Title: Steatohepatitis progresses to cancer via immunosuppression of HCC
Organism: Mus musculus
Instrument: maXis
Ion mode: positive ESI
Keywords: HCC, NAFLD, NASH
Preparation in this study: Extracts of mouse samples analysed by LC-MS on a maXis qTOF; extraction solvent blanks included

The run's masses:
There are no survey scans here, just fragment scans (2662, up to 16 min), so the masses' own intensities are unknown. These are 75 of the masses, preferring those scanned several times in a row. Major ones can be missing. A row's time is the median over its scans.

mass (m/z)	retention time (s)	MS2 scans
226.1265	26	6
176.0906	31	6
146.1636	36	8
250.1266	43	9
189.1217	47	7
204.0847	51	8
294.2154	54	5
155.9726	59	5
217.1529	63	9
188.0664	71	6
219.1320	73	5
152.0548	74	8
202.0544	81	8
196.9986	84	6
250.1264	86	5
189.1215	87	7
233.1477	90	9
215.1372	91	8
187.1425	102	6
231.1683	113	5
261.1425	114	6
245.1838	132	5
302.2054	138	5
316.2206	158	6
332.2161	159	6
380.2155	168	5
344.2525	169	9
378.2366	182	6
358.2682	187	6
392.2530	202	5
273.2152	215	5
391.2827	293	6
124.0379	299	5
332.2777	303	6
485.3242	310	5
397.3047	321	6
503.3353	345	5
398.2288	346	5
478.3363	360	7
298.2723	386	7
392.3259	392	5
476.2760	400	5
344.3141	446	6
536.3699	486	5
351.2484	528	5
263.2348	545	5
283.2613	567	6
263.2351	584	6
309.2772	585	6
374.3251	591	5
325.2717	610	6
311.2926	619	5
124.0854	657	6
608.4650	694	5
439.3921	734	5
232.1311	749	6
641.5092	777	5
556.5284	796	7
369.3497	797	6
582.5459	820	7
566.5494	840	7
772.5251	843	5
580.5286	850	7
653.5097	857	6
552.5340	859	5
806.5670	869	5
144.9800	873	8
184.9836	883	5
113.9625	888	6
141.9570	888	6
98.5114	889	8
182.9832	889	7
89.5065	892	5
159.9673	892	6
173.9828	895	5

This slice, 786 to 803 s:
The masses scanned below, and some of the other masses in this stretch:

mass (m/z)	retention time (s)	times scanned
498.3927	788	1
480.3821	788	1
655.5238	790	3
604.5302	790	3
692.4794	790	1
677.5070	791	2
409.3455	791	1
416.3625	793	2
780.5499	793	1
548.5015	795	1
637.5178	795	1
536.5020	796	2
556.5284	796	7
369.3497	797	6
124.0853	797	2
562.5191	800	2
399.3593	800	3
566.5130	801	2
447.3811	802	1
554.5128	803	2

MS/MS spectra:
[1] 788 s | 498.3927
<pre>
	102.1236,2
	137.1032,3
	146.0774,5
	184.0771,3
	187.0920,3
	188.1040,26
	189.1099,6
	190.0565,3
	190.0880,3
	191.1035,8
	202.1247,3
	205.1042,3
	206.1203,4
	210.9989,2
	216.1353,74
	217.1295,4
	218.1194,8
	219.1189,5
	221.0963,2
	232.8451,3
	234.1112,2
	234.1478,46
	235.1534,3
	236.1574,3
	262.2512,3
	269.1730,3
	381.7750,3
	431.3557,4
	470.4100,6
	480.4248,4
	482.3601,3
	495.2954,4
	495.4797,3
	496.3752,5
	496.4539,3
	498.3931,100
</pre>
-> Ion formula probably C32H52NO3+.
Peak formulas, by exact mass:
- 498.3931 C32H52NO3+ (precursor)
- 482.3601 C31H48NO3+ (CH4 lost)
- 262.2512 C18H32N+
- 234.1478 C14H20NO2+
- 216.1353 C14H18NO+
- 191.1035 C12H15O2+
- 188.1040 C12H14NO+

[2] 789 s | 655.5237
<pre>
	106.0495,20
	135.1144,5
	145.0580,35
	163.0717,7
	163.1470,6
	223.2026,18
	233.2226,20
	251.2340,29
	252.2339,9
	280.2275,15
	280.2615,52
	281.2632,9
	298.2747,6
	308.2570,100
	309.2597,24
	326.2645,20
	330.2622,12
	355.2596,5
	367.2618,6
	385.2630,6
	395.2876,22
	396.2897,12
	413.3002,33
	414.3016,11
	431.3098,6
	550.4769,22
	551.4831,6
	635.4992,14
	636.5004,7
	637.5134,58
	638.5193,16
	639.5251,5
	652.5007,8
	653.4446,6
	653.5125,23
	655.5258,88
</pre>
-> Likely formula C37H70N2O7 ([M+H]+, ion C37H71N2O7+). Likely class: Carboxylic acids and derivatives.
Candidates for C37H70N2O7 [M+H]+, with the chance of each:
- CC(C)CCCCCCCCCCCC(=O)OC(CCCCCCCCCCCC(C)C)CC(=O)NCC(=O)NC(CO)C(=O)O 49%
- NAGlySer 15:0/17:0, CCCCCCCCCCCCCCC(=O)OC(CCCCCCCC)CCCCCCCC(=O)NCC(=O)NC(CO)C(=O)O 5%
- something else 46%
Peak formulas, by exact mass:
- 655.5258 C37H71N2O7+ (precursor)
- 637.5134 C37H69N2O6+ (H2O lost)
- 550.4769 C34H64NO4+
- 431.3098 C22H43N2O6+
- 413.3002 C22H41N2O5+
- 396.2897 C19H42NO7+
- 395.2876 C22H39N2O4+
- 385.2630 C20H37N2O5+
- 330.2622 C18H36NO4+
- 326.2645 C19H36NO3+
- 308.2570 C19H34NO2+
- 298.2747 C18H36NO2+
- 280.2615 C18H34NO+
- 280.2275 C17H30NO2+
- 251.2340 C17H31O+
- 223.2026 C15H27O+
- 163.1470 C12H19+
- 163.0717 C5H11N2O4+
- 145.0580 C5H9N2O3+
- 135.1144 C10H15+
- 106.0495 C3H8NO3+

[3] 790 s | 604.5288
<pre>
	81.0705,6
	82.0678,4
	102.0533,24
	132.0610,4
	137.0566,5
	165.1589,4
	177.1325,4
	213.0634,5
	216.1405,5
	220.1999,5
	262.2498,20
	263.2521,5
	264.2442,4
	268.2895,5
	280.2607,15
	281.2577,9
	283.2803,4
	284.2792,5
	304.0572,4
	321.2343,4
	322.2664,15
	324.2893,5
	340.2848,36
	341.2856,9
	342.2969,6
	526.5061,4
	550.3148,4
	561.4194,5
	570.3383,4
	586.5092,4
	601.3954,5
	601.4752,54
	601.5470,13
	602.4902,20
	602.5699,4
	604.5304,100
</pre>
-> Ion formula probably C38H70NO4+. This ion alone may not settle the call.
Peak formulas, by exact mass:
- 604.5304 C38H70NO4+ (precursor)
- 586.5092 C38H68NO3+ (H2O lost)
- 342.2969 C20H40NO3+
- 340.2848 C20H38NO3+
- 324.2893 C20H38NO2+
- 280.2607 C18H34NO+
- 262.2498 C18H32N+
- 102.0533 C4H8NO2+
- 81.0705 C6H9+

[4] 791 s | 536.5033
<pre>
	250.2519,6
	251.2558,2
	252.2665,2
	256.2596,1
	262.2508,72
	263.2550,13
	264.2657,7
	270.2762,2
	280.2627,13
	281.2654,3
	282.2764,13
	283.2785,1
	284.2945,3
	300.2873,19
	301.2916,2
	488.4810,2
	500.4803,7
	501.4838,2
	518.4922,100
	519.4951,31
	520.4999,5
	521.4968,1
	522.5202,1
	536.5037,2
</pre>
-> Ion formula C34H66NO3+; adduct and structure open.
Peak formulas, by exact mass:
- 518.4922 C34H64NO2+ (H2O lost)
- 500.4803 C34H62NO+ (2 H2O lost)
- 300.2873 C18H38NO2+
- 282.2764 C18H36NO+
- 280.2627 C18H34NO+
- 264.2657 C18H34N+
- 262.2508 C18H32N+
- 250.2519 C17H32N+

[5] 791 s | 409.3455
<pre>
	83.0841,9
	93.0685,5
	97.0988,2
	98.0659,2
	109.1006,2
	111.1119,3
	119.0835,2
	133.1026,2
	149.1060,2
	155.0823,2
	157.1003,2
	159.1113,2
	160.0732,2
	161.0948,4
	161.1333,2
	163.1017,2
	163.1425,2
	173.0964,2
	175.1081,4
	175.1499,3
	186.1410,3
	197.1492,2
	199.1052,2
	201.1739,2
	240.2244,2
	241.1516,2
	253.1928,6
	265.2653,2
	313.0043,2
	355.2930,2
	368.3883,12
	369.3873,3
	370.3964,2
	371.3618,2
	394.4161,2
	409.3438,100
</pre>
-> Low-mass fragments fit 157.1003 C12H13+, 109.1006 C8H13+, 97.0988 C7H13+, 83.0841 C6H11+. Formula: undetermined. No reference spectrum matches.

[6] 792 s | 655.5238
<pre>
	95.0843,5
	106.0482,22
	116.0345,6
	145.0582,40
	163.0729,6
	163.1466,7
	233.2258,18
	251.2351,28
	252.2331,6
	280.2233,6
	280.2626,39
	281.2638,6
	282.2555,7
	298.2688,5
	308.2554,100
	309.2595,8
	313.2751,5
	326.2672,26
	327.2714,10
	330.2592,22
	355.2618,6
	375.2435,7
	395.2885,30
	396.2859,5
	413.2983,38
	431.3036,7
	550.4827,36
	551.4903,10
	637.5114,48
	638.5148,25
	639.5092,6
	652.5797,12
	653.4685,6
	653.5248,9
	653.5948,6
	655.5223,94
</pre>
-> Likely formula C37H70N2O7 ([M+H]+, ion C37H71N2O7+). Likely class: Carboxylic acids and derivatives.
Candidates for C37H70N2O7 [M+H]+, with the chance of each:
- CC(C)CCCCCCCCCCCC(=O)OC(CCCCCCCCCCCC(C)C)CC(=O)NCC(=O)NC(CO)C(=O)O 49%
- NAGlySer 15:0/17:0, CCCCCCCCCCCCCCC(=O)OC(CCCCCCCC)CCCCCCCC(=O)NCC(=O)NC(CO)C(=O)O 5%
- something else 46%
Peak formulas, by exact mass:
- 655.5223 C37H71N2O7+ (precursor)
- 637.5114 C37H69N2O6+ (H2O lost)
- 550.4827 C34H64NO4+
- 431.3036 C22H43N2O6+
- 413.2983 C22H41N2O5+
- 395.2885 C22H39N2O4+
- 375.2435 C18H35N2O6+
- 355.2618 C24H35O2+
- 330.2592 C18H36NO4+
- 326.2672 C19H36NO3+
- 308.2554 C19H34NO2+
- 298.2688 C18H36NO2+
- 280.2626 C18H34NO+
- 280.2233 C17H30NO2+
- 251.2351 C17H31O+
- 233.2258 C17H29+
- 163.1466 C12H19+
- 163.0729 C10H11O2+
- 145.0582 C5H9N2O3+
- 116.0345 C4H6NO3+
- 106.0482 C3H8NO3+
- 95.0843 C7H11+

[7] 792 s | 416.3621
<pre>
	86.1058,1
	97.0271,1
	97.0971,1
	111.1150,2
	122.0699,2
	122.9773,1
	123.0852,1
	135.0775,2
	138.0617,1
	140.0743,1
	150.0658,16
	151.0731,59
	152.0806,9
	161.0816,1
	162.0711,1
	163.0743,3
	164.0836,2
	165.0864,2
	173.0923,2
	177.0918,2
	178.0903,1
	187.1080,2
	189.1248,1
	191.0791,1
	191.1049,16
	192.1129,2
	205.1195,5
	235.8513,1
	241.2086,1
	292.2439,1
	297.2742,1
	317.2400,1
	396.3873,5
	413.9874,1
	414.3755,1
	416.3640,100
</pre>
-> Candidate ion formulas, none certain: C26H46N3O+, score 0.22. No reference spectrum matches.

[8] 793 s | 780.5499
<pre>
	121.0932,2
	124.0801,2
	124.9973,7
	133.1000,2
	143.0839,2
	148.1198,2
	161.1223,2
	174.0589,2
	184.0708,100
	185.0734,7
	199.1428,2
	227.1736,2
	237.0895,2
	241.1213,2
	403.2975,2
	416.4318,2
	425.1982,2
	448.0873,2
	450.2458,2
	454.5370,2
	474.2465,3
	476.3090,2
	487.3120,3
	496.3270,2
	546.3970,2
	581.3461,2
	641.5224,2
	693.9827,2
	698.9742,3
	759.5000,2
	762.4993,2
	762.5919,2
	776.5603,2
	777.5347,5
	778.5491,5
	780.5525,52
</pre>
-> Fragments are those of a phosphatidylcholine. Mass fits PC 36:5, C44H78NO8P, as [M+H]+.
Peak formulas, by exact mass:
- 184.0708 C5H15NO4P+
- 124.9973 C2H6O4P+

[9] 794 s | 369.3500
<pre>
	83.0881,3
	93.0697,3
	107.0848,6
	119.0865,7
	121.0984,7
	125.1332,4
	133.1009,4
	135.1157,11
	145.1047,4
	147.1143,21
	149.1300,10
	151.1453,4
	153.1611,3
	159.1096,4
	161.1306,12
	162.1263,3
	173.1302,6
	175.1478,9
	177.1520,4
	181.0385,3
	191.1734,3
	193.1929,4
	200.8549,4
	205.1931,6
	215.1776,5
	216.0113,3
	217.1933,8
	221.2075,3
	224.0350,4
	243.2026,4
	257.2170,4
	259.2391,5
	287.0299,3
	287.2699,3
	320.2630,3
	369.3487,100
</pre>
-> [M+H-H2O]+ of C27H46O; probably Cholesterol, CC(C)CCCC(C)C1CCC2C3CC=C4CC(O)CCC4(C)C3CCC12C or a near isomer. Likely class: Steroids and steroid derivatives.
Candidates, with the chance of each:
- Cholesterol, CC(C)CCCC(C)C1CCC2C3CC=C4CC(O)CCC4(C)C3CCC12C as [M+H-H2O]+ 17%
- CCCCCCC(C)C1CCC2C3CC=C4CC(O)CCC4(C)C3CCC12C as [M+H-H2O]+ 7%
- CC(CCC(C)(C)C)C1CCC2C3CC=C4CC(O)CCC4(C)C3CCC12C as [M+H-H2O]+ 6%
- CCC(CC)CC(C)C1CCC2C3CC=C4CC(O)CCC4(C)C3CCC12C as [M+H-H2O]+ 5%
- CC(C)CCCC(C)C1CCC2C3C=CC4=CCCCC4(C)C3CCC12C as [M+H]+ 5%
- something else 60%
Peak formulas, by exact mass:
- 369.3487 C27H45+ (precursor)
- 287.2699 C21H35+ (C6H10 lost)
- 259.2391 C19H31+
- 217.1933 C16H25+
- 215.1776 C16H23+
- 205.1931 C15H25+
- 193.1929 C14H25+
- 175.1478 C13H19+
- 173.1302 C13H17+
- 161.1306 C12H17+
- 153.1611 C11H21+
- 151.1453 C11H19+
- 149.1300 C11H17+
- 147.1143 C11H15+
- 135.1157 C10H15+
- 133.1009 C10H13+
- 125.1332 C9H17+
- 107.0848 C8H11+
- 93.0697 C7H9+

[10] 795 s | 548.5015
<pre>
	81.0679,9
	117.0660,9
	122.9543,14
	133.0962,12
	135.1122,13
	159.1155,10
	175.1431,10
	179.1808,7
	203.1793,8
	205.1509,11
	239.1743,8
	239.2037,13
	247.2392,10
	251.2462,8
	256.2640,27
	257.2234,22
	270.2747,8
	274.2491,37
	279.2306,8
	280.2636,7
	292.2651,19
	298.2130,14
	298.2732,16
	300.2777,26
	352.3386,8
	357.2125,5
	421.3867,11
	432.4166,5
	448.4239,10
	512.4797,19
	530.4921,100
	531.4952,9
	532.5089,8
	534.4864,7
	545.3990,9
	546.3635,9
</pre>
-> Probably Cer 35:3;O2, C35H65NO3, as [M+H]+.
Peak formulas, by exact mass:
- 534.4864 C34H64NO3+ (CH2 lost)
- 530.4921 C35H64NO2+ (H2O lost)
- 512.4797 C35H62NO+ (2 H2O lost)
- 432.4166 C29H54NO+
- 298.2732 C18H36NO2+
- 280.2636 C18H34NO+
- 279.2306 C18H31O2+
- 274.2491 C19H32N+
- 270.2747 C17H36NO+
- 257.2234 C19H29+
- 256.2640 C16H34NO+
- 247.2392 C18H31+
- 203.1793 C15H23+
- 159.1155 C12H15+
- 81.0679 C6H9+

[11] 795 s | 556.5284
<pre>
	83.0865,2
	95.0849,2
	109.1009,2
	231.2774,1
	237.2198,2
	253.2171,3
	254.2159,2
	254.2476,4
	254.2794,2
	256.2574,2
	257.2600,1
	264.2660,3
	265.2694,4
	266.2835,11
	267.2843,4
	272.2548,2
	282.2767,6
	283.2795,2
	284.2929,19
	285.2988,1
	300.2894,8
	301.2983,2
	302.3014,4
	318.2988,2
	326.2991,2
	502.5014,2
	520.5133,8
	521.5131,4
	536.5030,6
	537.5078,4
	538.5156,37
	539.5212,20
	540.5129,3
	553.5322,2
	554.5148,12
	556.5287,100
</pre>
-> Likely formula C34H69NO4 ([M+H]+, ion C34H70NO4+). Likely class: Sphingolipids.
Peak formulas, by exact mass:
- 556.5287 C34H70NO4+ (precursor)
- 538.5156 C34H68NO3+ (H2O lost)
- 326.2991 C20H40NO2+
- 318.2988 C18H40NO3+
- 302.3014 C18H40NO2+
- 300.2894 C18H38NO2+
- 284.2929 C18H38NO+
- 282.2767 C18H36NO+
- 272.2548 C16H34NO2+
- 266.2835 C18H36N+
- 264.2660 C18H34N+
- 254.2794 C17H36N+
- 254.2476 C16H32NO+
- 237.2198 C16H29O+
- 109.1009 C8H13+
- 95.0849 C7H11+
- 83.0865 C6H11+

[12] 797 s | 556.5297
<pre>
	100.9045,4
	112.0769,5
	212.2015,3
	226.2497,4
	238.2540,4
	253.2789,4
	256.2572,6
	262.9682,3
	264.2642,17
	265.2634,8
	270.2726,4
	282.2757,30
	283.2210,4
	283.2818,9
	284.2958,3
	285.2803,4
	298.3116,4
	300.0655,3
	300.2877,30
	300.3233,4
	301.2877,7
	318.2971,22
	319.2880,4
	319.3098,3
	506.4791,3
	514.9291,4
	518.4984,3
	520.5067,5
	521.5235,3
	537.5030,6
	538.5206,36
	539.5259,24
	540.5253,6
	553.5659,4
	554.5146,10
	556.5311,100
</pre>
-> Probably Cer 34:0;O3, C34H69NO4, as [M+H]+.
Peak formulas, by exact mass:
- 556.5311 C34H70NO4+ (precursor)
- 538.5206 C34H68NO3+ (H2O lost)
- 520.5067 C34H66NO2+ (2 H2O lost)
- 318.2971 C18H40NO3+
- 301.2877 C22H37+
- 300.3233 C19H42NO+
- 300.2877 C18H38NO2+
- 282.2757 C18H36NO+
- 264.2642 C18H34N+
- 226.2497 C15H32N+

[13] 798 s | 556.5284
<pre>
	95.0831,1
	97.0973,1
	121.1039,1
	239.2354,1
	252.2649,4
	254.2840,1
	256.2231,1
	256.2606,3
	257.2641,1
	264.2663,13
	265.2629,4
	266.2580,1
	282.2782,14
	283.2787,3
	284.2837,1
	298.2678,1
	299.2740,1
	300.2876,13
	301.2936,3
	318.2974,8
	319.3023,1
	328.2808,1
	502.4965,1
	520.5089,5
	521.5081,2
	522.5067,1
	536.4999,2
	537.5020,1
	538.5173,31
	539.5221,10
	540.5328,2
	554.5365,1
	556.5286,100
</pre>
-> Ion formula C34H70NO4+; adduct and structure open. Likely class: Sphingolipids.
Peak formulas, by exact mass:
- 556.5286 C34H70NO4+ (precursor)
- 538.5173 C34H68NO3+ (H2O lost)
- 520.5089 C34H66NO2+ (2 H2O lost)
- 318.2974 C18H40NO3+
- 300.2876 C18H38NO2+
- 282.2782 C18H36NO+
- 264.2663 C18H34N+
- 256.2606 C16H34NO+
- 252.2649 C17H34N+

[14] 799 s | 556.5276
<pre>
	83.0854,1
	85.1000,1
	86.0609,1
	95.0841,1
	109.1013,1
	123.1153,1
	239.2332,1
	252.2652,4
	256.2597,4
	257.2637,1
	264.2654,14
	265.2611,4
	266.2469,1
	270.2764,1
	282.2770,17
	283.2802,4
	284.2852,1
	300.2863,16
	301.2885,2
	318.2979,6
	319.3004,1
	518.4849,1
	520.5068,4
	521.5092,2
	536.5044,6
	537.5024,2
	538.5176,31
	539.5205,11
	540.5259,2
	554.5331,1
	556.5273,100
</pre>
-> Ion formula C34H70NO4+; adduct and structure open. Likely class: Sphingolipids.
Peak formulas, by exact mass:
- 556.5273 C34H70NO4+ (precursor)
- 538.5176 C34H68NO3+ (H2O lost)
- 520.5068 C34H66NO2+ (2 H2O lost)
- 318.2979 C18H40NO3+
- 300.2863 C18H38NO2+
- 282.2770 C18H36NO+
- 270.2764 C17H36NO+
- 264.2654 C18H34N+
- 256.2597 C16H34NO+
- 252.2652 C17H34N+
- 95.0841 C7H11+

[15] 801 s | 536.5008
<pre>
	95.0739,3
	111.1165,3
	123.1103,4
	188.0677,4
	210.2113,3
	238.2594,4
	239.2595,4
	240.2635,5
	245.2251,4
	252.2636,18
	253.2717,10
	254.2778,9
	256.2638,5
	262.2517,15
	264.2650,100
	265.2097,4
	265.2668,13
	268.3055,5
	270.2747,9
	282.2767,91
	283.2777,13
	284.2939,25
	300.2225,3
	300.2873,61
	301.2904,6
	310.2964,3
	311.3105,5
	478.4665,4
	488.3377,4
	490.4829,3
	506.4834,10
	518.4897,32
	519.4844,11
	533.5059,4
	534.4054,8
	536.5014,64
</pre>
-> Cer 18:1;O2/16:1, C34H65NO3, [M+H]+; ceramide by its class-specific fragments.
Peak formulas, by exact mass:
- 536.5014 C34H66NO3+ (precursor)
- 518.4897 C34H64NO2+ (H2O lost)
- 506.4834 C33H64NO2+ (CH2O lost)
- 300.2873 C18H38NO2+
- 284.2939 C18H38NO+
- 282.2767 C18H36NO+
- 270.2747 C17H36NO+
- 264.2650 C18H34N+
- 262.2517 C18H32N+
- 256.2638 C16H34NO+
- 245.2251 C18H29+

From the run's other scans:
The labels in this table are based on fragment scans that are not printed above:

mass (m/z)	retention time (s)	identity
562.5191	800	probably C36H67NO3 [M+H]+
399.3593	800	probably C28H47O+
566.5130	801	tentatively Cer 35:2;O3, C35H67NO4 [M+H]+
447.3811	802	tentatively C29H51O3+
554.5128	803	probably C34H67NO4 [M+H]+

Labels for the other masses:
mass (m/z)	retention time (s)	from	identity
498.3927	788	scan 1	tentatively C32H52NO3+
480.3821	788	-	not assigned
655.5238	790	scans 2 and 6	probably C37H70N2O7 [M+H]+
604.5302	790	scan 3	tentatively C38H70NO4+
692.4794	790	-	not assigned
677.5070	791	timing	probably [M+Na]+ of the molecule that gives 655.5238 (C37H70N2O7)
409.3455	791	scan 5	not assigned
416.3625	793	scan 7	not assigned
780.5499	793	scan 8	PC 36:5, C44H78NO8P [M+H]+
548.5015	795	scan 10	likely Cer 35:3;O2, C35H65NO3 [M+H]+
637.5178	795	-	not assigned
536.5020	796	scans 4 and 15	Cer 18:1;O2/16:1, C34H65NO3 [M+H]+
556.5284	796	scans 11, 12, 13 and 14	likely Cer 34:0;O3, C34H69NO4 [M+H]+
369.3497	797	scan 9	likely Cholesterol or an isomer, C27H46O [M+H-H2O]+
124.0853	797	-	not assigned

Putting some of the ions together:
- At 790 s, 2 masses probably come from one molecule, C37H70N2O7: 655.5238 [M+H]+ and 677.5070 [M+Na]+.